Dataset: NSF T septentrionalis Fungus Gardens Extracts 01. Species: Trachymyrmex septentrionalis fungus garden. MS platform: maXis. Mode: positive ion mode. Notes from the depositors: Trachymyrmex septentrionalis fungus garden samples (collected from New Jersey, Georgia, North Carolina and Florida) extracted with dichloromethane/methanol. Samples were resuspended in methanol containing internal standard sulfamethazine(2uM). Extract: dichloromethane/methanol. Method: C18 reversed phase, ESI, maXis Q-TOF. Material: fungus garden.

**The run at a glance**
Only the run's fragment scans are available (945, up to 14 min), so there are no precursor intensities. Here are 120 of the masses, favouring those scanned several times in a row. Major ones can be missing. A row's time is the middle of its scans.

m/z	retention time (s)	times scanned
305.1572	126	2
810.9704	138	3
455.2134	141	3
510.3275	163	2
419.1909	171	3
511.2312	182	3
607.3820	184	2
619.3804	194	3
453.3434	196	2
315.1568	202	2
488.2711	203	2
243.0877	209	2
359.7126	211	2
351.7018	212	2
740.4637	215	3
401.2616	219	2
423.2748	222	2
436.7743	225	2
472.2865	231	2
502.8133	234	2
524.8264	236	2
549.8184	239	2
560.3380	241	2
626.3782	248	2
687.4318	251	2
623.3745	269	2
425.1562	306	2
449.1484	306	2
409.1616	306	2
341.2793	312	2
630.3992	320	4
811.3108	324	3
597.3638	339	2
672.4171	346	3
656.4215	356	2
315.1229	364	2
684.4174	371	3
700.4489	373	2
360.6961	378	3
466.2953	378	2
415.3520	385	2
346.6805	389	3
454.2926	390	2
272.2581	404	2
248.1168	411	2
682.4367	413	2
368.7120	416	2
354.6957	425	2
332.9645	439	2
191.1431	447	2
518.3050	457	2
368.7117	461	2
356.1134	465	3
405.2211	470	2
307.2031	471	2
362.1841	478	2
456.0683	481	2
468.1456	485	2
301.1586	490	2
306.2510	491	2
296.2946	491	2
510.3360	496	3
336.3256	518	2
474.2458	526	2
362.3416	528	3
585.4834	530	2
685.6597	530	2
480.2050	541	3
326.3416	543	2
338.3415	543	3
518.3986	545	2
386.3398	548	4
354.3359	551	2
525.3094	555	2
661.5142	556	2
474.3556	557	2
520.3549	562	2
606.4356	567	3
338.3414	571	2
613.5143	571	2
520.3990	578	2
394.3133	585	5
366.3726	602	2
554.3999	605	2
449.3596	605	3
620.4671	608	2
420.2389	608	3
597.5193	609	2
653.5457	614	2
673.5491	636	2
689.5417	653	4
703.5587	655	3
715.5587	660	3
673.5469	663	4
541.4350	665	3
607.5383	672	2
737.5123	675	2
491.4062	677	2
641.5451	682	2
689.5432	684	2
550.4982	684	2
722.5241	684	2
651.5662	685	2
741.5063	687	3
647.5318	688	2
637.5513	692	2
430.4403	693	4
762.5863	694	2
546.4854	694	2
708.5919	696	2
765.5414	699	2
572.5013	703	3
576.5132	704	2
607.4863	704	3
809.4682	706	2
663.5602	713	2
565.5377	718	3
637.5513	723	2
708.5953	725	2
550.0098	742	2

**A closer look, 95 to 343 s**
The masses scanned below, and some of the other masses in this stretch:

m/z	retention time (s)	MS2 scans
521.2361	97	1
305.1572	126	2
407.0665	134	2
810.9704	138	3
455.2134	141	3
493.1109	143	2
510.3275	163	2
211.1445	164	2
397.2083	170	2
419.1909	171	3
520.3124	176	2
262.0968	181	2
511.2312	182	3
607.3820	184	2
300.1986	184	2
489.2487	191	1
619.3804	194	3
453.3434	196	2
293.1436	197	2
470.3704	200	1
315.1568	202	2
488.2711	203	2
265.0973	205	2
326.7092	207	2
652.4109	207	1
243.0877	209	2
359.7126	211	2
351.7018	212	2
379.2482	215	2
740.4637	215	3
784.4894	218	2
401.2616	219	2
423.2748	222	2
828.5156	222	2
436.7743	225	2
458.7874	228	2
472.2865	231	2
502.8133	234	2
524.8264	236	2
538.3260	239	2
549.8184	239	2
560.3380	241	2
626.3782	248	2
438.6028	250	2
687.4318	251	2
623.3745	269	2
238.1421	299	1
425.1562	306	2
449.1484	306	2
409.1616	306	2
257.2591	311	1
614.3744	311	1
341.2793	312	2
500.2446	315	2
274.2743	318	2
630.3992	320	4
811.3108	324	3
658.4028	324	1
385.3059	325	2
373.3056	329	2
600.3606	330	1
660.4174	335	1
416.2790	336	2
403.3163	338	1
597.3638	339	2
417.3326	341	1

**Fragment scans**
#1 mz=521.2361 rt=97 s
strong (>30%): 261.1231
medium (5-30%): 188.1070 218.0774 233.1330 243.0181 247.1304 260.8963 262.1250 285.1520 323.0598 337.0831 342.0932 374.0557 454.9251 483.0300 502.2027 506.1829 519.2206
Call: Best ion formula, uncertain: C28H33N4O6+. This scan alone may not settle the call. Estimated probability 0.82.
Peaks: m/z 188.1070 C12H14NO+; m/z 218.0774 C7H12N3O5+; m/z 233.1330 C18H17+; m/z 247.1304 C13H17N3O2+•; m/z 261.1231 C14H17N2O3+; m/z 285.1520 C21H19N+•; m/z 337.0831 C18H13N2O5+

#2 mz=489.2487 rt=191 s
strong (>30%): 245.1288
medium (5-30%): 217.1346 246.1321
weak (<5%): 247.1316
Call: The ion is C28H33N4O4+. Estimated probability 0.98.
Peaks: m/z 245.1288 C14H17N2O2+

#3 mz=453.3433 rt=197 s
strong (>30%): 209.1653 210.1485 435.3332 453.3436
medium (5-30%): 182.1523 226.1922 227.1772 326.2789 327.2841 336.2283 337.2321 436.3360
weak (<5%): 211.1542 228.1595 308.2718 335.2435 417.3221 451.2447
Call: The ion is C24H45N4O4+. Estimated probability 0.99.
Peaks: m/z 209.1653 C12H21N2O+; m/z 210.1485 C12H20NO2+; m/z 228.1595 C12H22NO3+; m/z 326.2789 C18H36N3O2+; m/z 335.2435 C18H31N4O2+; m/z 336.2283 C18H30N3O3+; m/z 417.3221 C24H41N4O2+; m/z 435.3332 C24H43N4O3+; m/z 453.3436 C24H45N4O4+ (precursor)

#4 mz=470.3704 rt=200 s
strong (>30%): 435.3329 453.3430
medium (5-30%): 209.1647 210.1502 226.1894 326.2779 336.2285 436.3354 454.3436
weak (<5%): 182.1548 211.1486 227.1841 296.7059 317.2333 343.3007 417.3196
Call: Tentatively O=C1CCCCC(=O)NCCCCCCNC(=O)CCCCC(=O)NCCCCCCN1 (C24H44N4O4, [M+NH4]+). Estimated probability 0.60. Likely class: Lactams. This scan alone may not settle the call.
Chance of each structure for C24H44N4O4 [M+NH4]+: O=C1CCCCC(=O)NCCCCCCNC(=O)CCCCC(=O)NCCCCCCN1, p=0.60; none of these, p=0.40
Peaks: m/z 209.1647 C12H21N2O+; m/z 336.2285 C20H32O4+•; m/z 435.3329 C24H43N4O3+; m/z 453.3430 C24H45N4O4+

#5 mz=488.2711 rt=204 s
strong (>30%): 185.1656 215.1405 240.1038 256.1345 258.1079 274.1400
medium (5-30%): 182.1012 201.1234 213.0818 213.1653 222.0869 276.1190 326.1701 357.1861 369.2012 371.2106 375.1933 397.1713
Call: Best ion formula, uncertain: C21H38N5O8+. Estimated probability 0.57.
Peaks: m/z 185.1656 C10H21N2O+; m/z 201.1234 C9H17N2O3+; m/z 213.0818 C4H13N4O6+; m/z 215.1405 C13H17N3+•; m/z 222.0869 C10H12N3O3+; m/z 258.1079 C10H16N3O5+; m/z 274.1400 C11H20N3O5+; m/z 276.1190 C10H18N3O6+; m/z 326.1701 C15H24N3O5+; m/z 369.2012 C18H29N2O6+; m/z 397.1713 C19H27NO8+•

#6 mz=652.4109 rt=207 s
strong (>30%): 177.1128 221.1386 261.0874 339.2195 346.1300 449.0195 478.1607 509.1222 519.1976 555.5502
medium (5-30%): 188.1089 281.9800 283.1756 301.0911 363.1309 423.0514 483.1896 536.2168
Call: Best ion formula, uncertain: C28H62NO15+. Much of the strong signal is not assigned to this ion.

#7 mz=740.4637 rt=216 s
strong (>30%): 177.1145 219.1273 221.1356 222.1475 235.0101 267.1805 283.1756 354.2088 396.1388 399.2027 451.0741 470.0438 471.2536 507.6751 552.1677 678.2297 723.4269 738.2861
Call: Best ion formula, uncertain: C32H70NO17+. This scan alone may not settle the call.

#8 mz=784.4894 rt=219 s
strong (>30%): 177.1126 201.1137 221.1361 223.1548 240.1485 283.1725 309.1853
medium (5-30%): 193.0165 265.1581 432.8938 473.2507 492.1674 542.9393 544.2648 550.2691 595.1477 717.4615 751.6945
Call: Best ion formula, uncertain: C34H74NO18+. This scan alone may not settle the call.

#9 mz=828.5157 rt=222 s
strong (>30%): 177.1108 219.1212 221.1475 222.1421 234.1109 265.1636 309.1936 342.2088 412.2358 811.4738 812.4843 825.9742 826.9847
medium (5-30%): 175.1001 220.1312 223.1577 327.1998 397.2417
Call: Best ion formula, uncertain: C36H78NO19+. This scan alone may not settle the call.

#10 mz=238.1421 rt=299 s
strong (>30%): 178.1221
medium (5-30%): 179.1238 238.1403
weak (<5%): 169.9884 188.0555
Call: Best ion formula, uncertain: C13H20NO3+. This scan alone may not settle the call. Estimated probability 0.58.
Peaks: m/z 178.1221 C11H16NO+

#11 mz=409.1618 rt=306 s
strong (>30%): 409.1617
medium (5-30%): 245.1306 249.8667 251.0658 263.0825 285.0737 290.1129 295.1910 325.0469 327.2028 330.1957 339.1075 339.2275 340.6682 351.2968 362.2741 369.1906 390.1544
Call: Best ion formula, uncertain: C22H26NaO6+.

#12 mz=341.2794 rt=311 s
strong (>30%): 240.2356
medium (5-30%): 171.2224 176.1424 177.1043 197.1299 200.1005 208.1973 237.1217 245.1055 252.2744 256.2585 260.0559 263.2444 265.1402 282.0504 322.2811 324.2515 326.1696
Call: Best ion formula, uncertain: C19H37N2O3+. Another ion of the same compound would help confirm this. Much of the strong signal is not assigned to this ion.

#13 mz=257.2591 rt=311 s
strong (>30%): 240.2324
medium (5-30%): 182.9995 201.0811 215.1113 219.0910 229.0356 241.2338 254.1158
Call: Best ion formula, uncertain: C15H33N2O+. Estimated probability 0.66.
Chance of each structure for C15H32N2O [M+H]+: N-(3-aminopropyl)dodecanamide, CCCCCCCCCCCC(=O)NCCCN, p=0.16; N-(2-aminoethyl)tridecanamide, CCCCCCCCCCCCC(=O)NCCN, p=0.08; none of these, p=0.76
Peaks: m/z 240.2324 C15H30NO+

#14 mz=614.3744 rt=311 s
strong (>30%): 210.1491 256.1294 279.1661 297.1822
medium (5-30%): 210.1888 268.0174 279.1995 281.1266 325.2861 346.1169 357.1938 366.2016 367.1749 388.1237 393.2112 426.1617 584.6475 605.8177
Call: Best ion formula, uncertain: C29H52N5O9+. Estimated probability 0.57.
Chance of each structure for C29H51N5O9 [M+H]+: Stephensiolide B, CCCCCCCC(=O)NC1C(=O)NC(CO)C(=O)NC(CO)C(=O)NC(C(C)C)C(=O)NC(C(C)CC)C(=O)OC1C, p=0.20; none of these, p=0.80
Peaks: m/z 210.1491 C12H20NO2+; m/z 256.1294 C11H18N3O4+; m/z 279.1661 C10H23N4O5+; m/z 297.1822 C18H23N3O+•; m/z 325.2861 C19H37N2O2+; m/z 366.2016 C18H28N3O5+; m/z 367.1749 C19H27O7+; m/z 388.1237 C14H20N4O9+•; m/z 426.1617 C19H26N2O9+•

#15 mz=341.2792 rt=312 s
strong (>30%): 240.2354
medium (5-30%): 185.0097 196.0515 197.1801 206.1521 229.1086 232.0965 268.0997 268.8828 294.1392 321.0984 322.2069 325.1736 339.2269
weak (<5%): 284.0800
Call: Best ion formula, uncertain: C19H37N2O3+. Another ion of the same compound would help confirm this. Much of the strong signal is not assigned to this ion.

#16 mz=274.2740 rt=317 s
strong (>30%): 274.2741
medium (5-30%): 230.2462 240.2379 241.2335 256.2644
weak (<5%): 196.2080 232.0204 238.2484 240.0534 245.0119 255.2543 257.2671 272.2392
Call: Best ion formula, uncertain: C16H36NO2+.

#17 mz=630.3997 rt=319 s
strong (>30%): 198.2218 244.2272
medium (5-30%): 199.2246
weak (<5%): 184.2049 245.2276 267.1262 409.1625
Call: Candidate ion formulas, none certain: C36H56NO8+ 0.59. Top candidate: [M+H]+ of C36H55NO8. Under C36H56NO8+: assigned ions: 244.2272 C14H30NO2+, 198.2218 C13H28N+. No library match.

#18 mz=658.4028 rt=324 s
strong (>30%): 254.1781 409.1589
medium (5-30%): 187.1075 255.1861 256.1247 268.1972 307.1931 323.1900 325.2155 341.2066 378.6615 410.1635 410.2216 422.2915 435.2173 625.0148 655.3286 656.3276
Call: Best ion formula, uncertain: C31H56N5O10+. This scan alone may not settle the call.

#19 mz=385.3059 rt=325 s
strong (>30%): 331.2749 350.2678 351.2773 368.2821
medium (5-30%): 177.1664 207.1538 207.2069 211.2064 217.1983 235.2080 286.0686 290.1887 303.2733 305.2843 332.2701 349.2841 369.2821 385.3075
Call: The ion is C21H41N2O4+. This scan alone may not settle the call. Estimated probability 0.94.
Peaks: m/z 211.2064 C14H27O+; m/z 331.2749 C21H35N2O+; m/z 349.2841 C21H37N2O2+; m/z 350.2678 C21H36NO3+; m/z 351.2773 C21H37NO3+•; m/z 385.3075 C21H41N2O4+ (precursor)

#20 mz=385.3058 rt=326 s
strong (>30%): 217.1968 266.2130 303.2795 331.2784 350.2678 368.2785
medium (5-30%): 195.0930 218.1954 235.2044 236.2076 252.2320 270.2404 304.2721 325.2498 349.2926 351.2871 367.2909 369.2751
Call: The ion is C21H41N2O4+. Estimated probability 0.96.
Peaks: m/z 235.2044 C16H27O+; m/z 252.2320 C16H30NO+; m/z 303.2795 C20H35N2+; m/z 325.2498 C18H33N2O3+; m/z 350.2678 C21H36NO3+; m/z 368.2785 C21H38NO4+; m/z 369.2751 C20H37N2O4+

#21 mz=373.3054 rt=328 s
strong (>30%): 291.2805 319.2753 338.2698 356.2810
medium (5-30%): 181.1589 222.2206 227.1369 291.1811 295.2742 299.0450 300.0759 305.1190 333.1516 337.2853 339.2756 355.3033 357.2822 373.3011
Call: Best ion formula, uncertain: C20H41N2O4+.

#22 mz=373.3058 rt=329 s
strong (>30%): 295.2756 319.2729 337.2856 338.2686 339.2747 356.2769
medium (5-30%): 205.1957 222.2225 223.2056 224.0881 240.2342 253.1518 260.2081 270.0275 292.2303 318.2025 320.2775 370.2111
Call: Best ion formula, uncertain: C20H41N2O4+. This scan alone may not settle the call. Estimated probability 0.81.
Peaks: m/z 205.1957 C15H25+; m/z 222.2225 C15H28N+; m/z 223.2056 C15H27O+; m/z 319.2729 C20H35N2O+; m/z 337.2856 C20H37N2O2+; m/z 338.2686 C20H36NO3+

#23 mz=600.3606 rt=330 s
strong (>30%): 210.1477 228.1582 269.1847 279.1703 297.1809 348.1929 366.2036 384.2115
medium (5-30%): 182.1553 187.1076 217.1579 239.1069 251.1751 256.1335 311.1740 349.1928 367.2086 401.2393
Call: Ion C28H50N5O9+, likely [M+H]+ of C28H49N5O9; structure open. Estimated probability 0.78.
Chance of each structure for C28H49N5O9 [M+H]+: Stephensiolide A, CCCCCCCC(=O)NC1C(=O)NC(CO)C(=O)NC(CO)C(=O)NC(C(C)C)C(=O)NC(C(C)C)C(=O)OC1C, p=0.45; none of these, p=0.55
Peaks: m/z 187.1076 C8H15N2O3+; m/z 217.1579 C15H21O+; m/z 239.1069 C16H15O2+; m/z 251.1751 C14H23N2O2+; m/z 256.1335 C16H18NO2+; m/z 269.1847 C14H25N2O3+; m/z 279.1703 C15H23N2O3+; m/z 297.1809 C15H25N2O4+; m/z 384.2115 C18H30N3O6+; m/z 401.2393 C18H33N4O6+

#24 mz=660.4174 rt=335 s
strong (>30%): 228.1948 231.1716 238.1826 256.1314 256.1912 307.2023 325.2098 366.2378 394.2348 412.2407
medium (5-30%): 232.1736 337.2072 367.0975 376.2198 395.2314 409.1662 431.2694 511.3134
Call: Best ion formula, uncertain: C31H58N5O10+. Estimated probability 0.65.
Peaks: m/z 228.1948 C13H26NO2+; m/z 256.1912 C14H26NO3+; m/z 307.2023 C17H27N2O3+; m/z 337.2072 C13H29N4O6+; m/z 366.2378 C19H32N3O4+; m/z 367.0975 C10H17N5O10+•; m/z 376.2198 C15H30N5O6+; m/z 395.2314 C21H33NO6+•; m/z 412.2407 C15H34N5O8+; m/z 431.2694 C16H39N4O9+; m/z 511.3134 C25H43N4O7+

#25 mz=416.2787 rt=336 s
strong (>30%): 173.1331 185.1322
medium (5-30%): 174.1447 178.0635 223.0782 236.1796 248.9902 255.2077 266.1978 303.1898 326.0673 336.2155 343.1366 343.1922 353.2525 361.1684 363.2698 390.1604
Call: Best ion formula, uncertain: C25H38NO4+. Estimated probability 0.89.
Peaks: m/z 173.1331 C13H17+; m/z 185.1322 C14H17+; m/z 336.2155 C19H30NO4+

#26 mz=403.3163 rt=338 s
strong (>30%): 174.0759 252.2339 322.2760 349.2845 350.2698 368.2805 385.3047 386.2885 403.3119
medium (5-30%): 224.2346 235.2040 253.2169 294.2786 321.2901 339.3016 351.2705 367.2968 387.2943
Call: The ion is C21H43N2O5+. Estimated probability 1.00.
Peaks: m/z 174.0759 C7H12NO4+; m/z 253.2169 C16H29O2+; m/z 294.2786 C19H36NO+; m/z 321.2901 C20H37N2O+; m/z 339.3016 C20H39N2O2+; m/z 349.2845 C21H37N2O2+; m/z 350.2698 C21H36NO3+; m/z 367.2968 C21H39N2O3+; m/z 368.2805 C21H38NO4+; m/z 385.3047 C21H41N2O4+; m/z 386.2885 C21H40NO5+; m/z 403.3119 C21H43N2O5+ (precursor)

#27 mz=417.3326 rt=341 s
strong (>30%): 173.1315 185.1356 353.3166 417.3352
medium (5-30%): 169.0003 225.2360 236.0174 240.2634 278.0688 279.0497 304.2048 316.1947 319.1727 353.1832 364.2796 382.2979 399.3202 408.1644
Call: Precursor loses CH2O2 + H2O to 353.3166. No formula scored well. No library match.

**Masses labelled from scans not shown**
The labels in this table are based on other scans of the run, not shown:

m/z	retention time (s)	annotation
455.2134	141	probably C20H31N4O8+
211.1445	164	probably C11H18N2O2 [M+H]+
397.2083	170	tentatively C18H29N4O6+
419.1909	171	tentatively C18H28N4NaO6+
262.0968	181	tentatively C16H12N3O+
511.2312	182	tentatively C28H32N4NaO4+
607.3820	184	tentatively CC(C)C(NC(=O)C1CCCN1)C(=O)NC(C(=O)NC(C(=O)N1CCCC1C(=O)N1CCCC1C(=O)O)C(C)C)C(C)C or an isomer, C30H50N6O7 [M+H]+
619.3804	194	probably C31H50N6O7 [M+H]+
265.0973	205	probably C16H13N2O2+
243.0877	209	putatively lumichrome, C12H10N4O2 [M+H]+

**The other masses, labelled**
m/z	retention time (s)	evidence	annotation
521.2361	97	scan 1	tentatively C28H33N4O6+
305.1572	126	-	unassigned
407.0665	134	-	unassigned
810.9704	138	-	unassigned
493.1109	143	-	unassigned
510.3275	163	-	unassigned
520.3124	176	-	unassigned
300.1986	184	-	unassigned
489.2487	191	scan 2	C28H33N4O4+
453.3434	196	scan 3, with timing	probably [M+H]+ of the molecule that gives 470.3704 (tentatively O=C1CCCCC(=O)NCCCCCCNC(=O)CCCCC(=O)NCCCCCCN1), usually a lab contaminant
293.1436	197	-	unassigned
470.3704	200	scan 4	tentatively O=C1CCCCC(=O)NCCCCCCNC(=O)CCCCC(=O)NCCCCCCN1, C24H44N4O4 [M+NH4]+, usually a lab contaminant
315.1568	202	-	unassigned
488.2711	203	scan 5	tentatively C21H38N5O8+
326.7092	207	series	probably a PEG-type polymer or detergent, in a series 44.026 Da apart in neutral mass
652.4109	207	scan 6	tentatively C28H62NO15+ (the spectrum may be mixed), in a PEG-type series, so probably a contaminant
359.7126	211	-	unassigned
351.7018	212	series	probably a PEG-type polymer or detergent, in a series 44.026 Da apart in neutral mass
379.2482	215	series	probably a PEG-type polymer or detergent, in a series 44.026 Da apart in neutral mass
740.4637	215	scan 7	tentatively C32H70NO17+, in a PEG-type series, so probably a contaminant
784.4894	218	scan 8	tentatively C34H74NO18+, in a PEG-type series, so probably a contaminant
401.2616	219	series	probably a PEG-type polymer or detergent, in a series 44.026 Da apart in neutral mass
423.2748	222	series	probably a PEG-type polymer or detergent, in a series 44.026 Da apart in neutral mass
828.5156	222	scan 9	tentatively C36H78NO19+, in a PEG-type series, so probably a contaminant
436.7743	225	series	probably a PEG-type polymer or detergent, in a series 44.026 Da apart in neutral mass
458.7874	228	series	probably a PEG-type polymer or detergent, in a series 44.026 Da apart in neutral mass
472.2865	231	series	probably a PEG-type polymer or detergent, in a series 44.026 Da apart in neutral mass
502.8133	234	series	probably a PEG-type polymer or detergent, in a series 44.026 Da apart in neutral mass
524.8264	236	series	probably a PEG-type polymer or detergent, in a series 44.026 Da apart in neutral mass
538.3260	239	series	probably a PEG-type polymer or detergent, in a series 44.026 Da apart in neutral mass
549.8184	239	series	probably a PEG-type polymer or detergent, in a series 44.026 Da apart in neutral mass
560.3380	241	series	probably a PEG-type polymer or detergent, in a series 44.026 Da apart in neutral mass
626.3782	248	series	probably a PEG-type polymer or detergent, in a series 44.026 Da apart in neutral mass
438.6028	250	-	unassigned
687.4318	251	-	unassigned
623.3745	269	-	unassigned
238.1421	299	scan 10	tentatively C13H20NO3+
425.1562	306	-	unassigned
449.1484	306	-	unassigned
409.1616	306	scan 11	tentatively C22H26NaO6+
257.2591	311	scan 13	tentatively C15H33N2O+
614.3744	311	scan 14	tentatively C29H52N5O9+
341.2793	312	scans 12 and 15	tentatively C19H37N2O3+ (the spectrum may be mixed)
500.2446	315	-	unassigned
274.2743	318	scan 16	tentatively C16H36NO2+
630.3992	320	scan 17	unassigned
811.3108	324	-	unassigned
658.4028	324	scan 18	tentatively C31H56N5O10+
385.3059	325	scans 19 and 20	probably C21H41N2O4+
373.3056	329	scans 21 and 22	tentatively C20H41N2O4+
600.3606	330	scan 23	probably C28H49N5O9 [M+H]+
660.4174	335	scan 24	tentatively C31H58N5O10+
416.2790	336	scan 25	tentatively C25H38NO4+
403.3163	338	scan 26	C21H43N2O5+
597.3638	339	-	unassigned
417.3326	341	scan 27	unassigned

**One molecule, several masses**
- At 200 s, 2 masses probably come from one molecule, tentatively O=C1CCCCC(=O)NCCCCCCNC(=O)CCCCC(=O)NCCCCCCN1 (C24H44N4O4), usually a lab contaminant: 470.3704 [M+NH4]+ and 453.3434 [M+H]+.